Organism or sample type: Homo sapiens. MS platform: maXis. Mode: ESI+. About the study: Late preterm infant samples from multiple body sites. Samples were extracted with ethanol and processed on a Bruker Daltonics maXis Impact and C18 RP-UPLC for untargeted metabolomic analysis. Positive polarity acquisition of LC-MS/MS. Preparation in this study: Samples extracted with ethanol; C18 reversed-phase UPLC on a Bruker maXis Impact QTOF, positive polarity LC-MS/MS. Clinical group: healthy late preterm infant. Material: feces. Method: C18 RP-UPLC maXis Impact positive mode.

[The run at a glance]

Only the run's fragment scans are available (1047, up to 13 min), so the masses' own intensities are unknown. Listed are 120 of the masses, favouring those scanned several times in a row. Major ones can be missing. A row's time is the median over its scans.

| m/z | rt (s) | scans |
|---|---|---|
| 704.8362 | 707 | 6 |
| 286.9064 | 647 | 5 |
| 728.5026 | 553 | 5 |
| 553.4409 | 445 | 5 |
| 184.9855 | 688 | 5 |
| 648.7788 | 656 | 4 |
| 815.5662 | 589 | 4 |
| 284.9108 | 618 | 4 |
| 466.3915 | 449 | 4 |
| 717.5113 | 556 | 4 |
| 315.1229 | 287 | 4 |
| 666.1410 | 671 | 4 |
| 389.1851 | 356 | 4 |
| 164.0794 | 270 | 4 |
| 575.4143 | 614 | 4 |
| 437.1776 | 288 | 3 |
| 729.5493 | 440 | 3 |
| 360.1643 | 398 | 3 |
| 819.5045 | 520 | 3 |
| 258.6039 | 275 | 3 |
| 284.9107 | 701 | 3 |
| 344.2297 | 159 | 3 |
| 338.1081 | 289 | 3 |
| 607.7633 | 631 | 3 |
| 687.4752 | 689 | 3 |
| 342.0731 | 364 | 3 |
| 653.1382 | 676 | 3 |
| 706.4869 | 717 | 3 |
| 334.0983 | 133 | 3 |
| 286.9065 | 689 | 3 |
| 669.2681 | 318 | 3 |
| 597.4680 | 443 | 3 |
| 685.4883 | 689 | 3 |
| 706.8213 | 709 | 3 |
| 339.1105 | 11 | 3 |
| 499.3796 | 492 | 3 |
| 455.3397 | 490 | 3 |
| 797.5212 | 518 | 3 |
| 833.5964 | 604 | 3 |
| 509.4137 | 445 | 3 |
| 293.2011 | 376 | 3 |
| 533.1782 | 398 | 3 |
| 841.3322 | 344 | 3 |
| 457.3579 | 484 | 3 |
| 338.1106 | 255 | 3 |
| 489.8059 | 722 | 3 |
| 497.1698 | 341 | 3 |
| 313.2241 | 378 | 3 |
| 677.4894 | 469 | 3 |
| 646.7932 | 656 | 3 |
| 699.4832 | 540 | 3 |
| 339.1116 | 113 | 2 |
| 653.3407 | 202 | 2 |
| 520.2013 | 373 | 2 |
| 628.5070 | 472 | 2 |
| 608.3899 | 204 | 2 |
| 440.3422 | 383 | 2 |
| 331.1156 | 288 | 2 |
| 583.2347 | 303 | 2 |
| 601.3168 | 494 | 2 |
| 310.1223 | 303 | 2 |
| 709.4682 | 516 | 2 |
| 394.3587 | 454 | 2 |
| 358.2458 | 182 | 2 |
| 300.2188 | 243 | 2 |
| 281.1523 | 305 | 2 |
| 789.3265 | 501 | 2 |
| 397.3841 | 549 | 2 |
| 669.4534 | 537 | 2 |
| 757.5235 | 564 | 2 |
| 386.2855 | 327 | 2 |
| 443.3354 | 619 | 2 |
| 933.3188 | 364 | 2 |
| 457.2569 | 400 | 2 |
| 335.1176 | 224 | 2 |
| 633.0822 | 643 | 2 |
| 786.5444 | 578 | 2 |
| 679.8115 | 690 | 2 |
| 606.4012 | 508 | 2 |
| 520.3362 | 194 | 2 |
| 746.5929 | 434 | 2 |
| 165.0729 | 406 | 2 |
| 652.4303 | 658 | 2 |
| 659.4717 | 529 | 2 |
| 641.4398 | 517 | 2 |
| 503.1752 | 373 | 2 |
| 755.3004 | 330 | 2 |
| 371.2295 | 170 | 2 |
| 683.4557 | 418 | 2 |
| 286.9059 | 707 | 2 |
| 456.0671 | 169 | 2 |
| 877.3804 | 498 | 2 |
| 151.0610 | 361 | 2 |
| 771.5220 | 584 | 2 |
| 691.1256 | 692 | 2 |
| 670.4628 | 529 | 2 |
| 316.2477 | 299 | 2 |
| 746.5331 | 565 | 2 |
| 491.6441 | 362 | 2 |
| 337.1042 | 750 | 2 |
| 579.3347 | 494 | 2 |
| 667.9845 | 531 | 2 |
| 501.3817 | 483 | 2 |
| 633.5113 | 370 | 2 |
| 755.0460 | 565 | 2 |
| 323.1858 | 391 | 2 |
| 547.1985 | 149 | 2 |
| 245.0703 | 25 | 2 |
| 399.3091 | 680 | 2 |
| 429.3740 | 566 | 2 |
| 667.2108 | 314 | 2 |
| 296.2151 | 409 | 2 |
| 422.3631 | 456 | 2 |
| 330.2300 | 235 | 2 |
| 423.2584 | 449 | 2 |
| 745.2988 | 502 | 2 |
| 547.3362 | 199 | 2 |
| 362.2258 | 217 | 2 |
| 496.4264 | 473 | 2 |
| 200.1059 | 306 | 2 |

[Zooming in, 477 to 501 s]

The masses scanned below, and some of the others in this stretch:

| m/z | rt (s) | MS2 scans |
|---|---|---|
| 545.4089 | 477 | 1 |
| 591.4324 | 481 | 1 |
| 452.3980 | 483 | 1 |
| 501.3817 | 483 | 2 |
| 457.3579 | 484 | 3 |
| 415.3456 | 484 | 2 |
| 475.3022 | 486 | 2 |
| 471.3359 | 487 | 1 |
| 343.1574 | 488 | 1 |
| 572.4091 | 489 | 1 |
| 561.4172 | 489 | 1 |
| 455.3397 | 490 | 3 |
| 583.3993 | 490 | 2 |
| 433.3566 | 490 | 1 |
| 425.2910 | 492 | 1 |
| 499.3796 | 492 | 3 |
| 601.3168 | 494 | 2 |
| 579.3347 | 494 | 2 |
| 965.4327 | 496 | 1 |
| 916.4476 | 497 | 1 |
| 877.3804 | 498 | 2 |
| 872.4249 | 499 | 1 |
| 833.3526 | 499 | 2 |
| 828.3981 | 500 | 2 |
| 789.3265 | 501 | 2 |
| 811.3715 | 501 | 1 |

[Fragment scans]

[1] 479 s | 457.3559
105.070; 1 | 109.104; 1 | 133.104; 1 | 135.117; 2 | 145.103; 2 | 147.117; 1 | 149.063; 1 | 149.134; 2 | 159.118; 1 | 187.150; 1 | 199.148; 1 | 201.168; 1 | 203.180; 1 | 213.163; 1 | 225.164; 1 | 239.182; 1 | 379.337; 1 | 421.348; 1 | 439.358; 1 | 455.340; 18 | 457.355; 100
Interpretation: Tentative composition C30H47O3+. What was isolated is the M+2 isotope of that ion.

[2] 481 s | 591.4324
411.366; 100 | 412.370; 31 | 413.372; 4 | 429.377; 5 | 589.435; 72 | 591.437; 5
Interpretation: The ion is C35H59O7+. A better scan would help confirm this.

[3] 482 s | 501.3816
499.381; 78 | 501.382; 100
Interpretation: Tentative composition C26H54NaO7+. Another ion of the same compound would help confirm this.

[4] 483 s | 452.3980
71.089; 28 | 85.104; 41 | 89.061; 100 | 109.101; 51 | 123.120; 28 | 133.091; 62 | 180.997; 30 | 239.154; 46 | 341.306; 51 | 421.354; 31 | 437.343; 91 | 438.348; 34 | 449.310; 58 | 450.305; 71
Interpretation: Tentative composition C24H54NO6+. A better scan would help confirm this. Much of the strong signal is not assigned to this ion.

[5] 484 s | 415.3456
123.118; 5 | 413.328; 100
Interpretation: Candidate ion formulas, none certain: C24H47O5+, score 0.54; C25H43N4O+, score 0.17. If right, neutral C24H46O5, [M+H]+.

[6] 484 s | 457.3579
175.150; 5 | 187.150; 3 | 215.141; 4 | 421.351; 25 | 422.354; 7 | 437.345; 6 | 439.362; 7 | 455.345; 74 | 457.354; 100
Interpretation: Tentative composition C30H47O3+. What was isolated is the M+2 isotope of that ion.

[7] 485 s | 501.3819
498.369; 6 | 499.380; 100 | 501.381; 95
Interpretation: Tentative composition C26H54NaO7+. Another ion of the same compound would help confirm this.

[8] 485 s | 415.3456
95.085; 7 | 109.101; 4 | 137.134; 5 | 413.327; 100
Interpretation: Candidate ion formulas, none certain: C24H47O5+, score 0.42; C25H43N4O+, score 0.14.

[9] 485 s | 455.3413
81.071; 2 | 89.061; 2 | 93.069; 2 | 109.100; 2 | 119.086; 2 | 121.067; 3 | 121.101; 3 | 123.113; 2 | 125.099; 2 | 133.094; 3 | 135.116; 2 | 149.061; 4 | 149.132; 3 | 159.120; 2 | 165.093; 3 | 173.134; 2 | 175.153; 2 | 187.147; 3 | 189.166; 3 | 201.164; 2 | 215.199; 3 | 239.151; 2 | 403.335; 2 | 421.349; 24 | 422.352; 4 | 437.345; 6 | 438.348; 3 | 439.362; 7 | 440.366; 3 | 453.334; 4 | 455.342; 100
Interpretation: Fragments with one fitting formula: 89.061 C4H9O2+, 81.071 C6H9+.

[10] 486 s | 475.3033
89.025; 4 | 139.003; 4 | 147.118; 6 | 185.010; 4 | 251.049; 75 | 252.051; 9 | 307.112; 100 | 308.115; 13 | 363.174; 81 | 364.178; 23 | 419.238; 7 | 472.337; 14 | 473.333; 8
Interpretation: Ion C28H44O4P+, likely [M+H]+ of C28H43O4P; structure open. (p = 0.88). Likely class: Organic phosphoric acids and derivatives.
Peak formulas, by exact mass: 147.118 C11H15+ | 307.112 C16H20O4P+ | 363.174 C20H28O4P+ | 419.238 C24H36O4P+ (loss of C4H8)

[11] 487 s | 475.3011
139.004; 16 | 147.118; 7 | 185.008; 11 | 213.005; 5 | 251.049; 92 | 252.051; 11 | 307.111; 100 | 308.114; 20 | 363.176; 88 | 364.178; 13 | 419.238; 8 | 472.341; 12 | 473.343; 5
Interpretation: Ion C28H44O4P+, likely [M+H]+ of C28H43O4P; structure open. (p = 0.87). Likely class: Organic phosphoric acids and derivatives.
Peak formulas, by exact mass: 147.118 C11H15+ | 307.111 C16H20O4P+ | 363.176 C20H28O4P+ | 419.238 C24H36O4P+ (loss of C4H8)

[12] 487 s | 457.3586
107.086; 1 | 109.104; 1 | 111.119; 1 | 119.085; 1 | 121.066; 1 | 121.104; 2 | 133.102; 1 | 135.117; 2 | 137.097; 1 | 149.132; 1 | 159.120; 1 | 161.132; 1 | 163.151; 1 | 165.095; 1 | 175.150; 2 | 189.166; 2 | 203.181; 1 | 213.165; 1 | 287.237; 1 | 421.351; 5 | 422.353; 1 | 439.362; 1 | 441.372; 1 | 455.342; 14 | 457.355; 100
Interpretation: Tentative composition C30H47O3+. What was isolated is the M+2 isotope of that ion.

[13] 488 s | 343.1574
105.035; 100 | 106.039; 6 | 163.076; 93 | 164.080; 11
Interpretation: [M+H]+ of C20H22O5; best candidate, uncertain: Di(propylene glycol) dibenzoate, CC(COCC(C)OC(=O)c1ccccc1)OC(=O)c1ccccc1. (p = 0.61). Likely class: Benzene and substituted derivatives.
Peak formulas, by exact mass: 105.035 C7H5O+ | 163.076 C10H11O2+
Ranked candidates for C20H22O5 [M+H]+: Di(propylene glycol) dibenzoate, CC(COCC(C)OC(=O)c1ccccc1)OC(=O)c1ccccc1: 0.61 | 2-(2-benzoyloxypropoxy)propyl benzoate, CC(COC(=O)c1ccccc1)OCC(C)OC(=O)c1ccccc1: 0.11 | 3-(3-benzoyloxypropoxy)propyl benzoate, O=C(OCCCOCCCOC(=O)c1ccccc1)c1ccccc1: 0.10 | 2-(1-benzoyloxypropan-2-yloxy)propyl benzoate, CC(COC(=O)c1ccccc1)OC(C)COC(=O)c1ccccc1: 0.09 | something else: 0.09

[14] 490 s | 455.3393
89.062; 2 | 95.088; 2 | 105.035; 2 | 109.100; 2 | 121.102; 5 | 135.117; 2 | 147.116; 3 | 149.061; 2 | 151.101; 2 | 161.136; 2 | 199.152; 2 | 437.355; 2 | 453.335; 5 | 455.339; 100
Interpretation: Tentative composition C24H48NaO6+. Another ion of the same compound would help confirm this. (p = 0.73).
Peak formulas, by exact mass: 105.035 C7H5O+ | 121.102 C9H13+ | 135.117 C10H15+ | 149.061 C9H9O2+

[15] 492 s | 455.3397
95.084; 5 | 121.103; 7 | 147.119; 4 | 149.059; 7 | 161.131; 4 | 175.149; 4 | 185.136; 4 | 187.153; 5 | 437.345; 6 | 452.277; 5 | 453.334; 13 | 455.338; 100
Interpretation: Tentative composition C24H48NaO6+. Another ion of the same compound would help confirm this.

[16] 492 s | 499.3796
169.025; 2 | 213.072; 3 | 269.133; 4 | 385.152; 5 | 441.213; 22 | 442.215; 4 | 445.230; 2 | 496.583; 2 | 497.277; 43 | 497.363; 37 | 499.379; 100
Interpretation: Tentative composition C32H51O4+. A better scan would help confirm this.

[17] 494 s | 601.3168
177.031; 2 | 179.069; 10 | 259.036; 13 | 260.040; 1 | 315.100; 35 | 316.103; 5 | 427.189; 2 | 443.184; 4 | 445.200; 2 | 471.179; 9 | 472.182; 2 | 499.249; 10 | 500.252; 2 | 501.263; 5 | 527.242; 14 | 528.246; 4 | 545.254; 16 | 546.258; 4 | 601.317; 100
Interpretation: Ion C28H51NaO10P+, likely [M+Na]+ of C28H51O10P; structure open. A better scan would help confirm this. (p = 0.78).
Peak formulas, by exact mass: 427.189 C19H33NaO7P+ | 471.179 C20H33NaO9P+ | 527.242 C24H41NaO9P+ (loss of C4H10O) | 545.254 C24H43NaO10P+ (loss of C4H8) | 601.317 C28H51NaO10P+ precursor

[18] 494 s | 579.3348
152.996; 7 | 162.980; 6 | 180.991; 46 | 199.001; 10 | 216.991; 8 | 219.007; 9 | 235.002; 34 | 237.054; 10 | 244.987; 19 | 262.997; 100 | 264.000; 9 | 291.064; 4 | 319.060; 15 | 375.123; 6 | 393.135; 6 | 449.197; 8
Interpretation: Comes out with scan 17, and the two masses fit one molecule, C28H51O10P, as [M+Na]+ there and [M+H]+ here. So this ion is probably C28H52O10P+.

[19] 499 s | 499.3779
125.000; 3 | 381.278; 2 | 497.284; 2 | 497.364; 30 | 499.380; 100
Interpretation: Tentative composition C32H51O4+. A better scan would help confirm this.

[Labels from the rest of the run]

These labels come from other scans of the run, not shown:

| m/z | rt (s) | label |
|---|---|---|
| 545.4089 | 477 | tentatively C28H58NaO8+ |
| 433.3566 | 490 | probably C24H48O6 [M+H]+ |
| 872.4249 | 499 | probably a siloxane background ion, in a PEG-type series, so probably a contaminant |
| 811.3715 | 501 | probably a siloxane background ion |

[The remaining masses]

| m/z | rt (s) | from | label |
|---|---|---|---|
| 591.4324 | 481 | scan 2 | probably C35H59O7+ |
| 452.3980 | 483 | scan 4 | tentatively C24H54NO6+ (the spectrum may be mixed), in a PEG-type series, so probably a contaminant |
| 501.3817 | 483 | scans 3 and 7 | tentatively C26H54NaO7+ |
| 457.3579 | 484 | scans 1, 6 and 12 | perhaps an isotope peak of C30H47O3+ |
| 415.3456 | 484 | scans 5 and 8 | unknown |
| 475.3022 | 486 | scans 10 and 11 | probably C28H43O4P [M+H]+ |
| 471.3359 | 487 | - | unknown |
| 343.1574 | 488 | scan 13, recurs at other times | tentatively Di(propylene glycol) dibenzoate, C20H22O5 [M+H]+, usually a lab contaminant (perhaps background, or a peak's tail) |
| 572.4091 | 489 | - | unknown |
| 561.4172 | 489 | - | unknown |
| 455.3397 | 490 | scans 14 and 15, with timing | probably [M+Na]+ of the molecule that gives 433.3566 (C24H48O6) |
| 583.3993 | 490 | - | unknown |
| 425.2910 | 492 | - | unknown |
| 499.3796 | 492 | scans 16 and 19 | tentatively C32H51O4+ |
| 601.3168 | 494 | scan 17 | probably C28H51O10P [M+Na]+ |
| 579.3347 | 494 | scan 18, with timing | probably [M+H]+ of the molecule that gives 601.3168 (C28H51O10P) |
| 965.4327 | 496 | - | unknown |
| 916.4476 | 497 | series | likely an ethoxylated polymer, one of a series with steps of C2H4O |
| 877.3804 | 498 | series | likely an ethoxylated polymer, one of a series with steps of C2H4O |
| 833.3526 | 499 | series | likely an ethoxylated polymer, one of a series with steps of C2H4O |
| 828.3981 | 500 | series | likely an ethoxylated polymer, one of a series with steps of C2H4O |
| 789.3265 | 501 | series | likely an ethoxylated polymer, one of a series with steps of C2H4O |

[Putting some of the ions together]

- At 490 s, 2 masses probably come from one molecule, C24H48O6: 433.3566 [M+H]+ and 455.3397 [M+Na]+.
- At 494 s, 2 masses probably come from one molecule, C28H51O10P: 601.3168 [M+Na]+ and 579.3347 [M+H]+.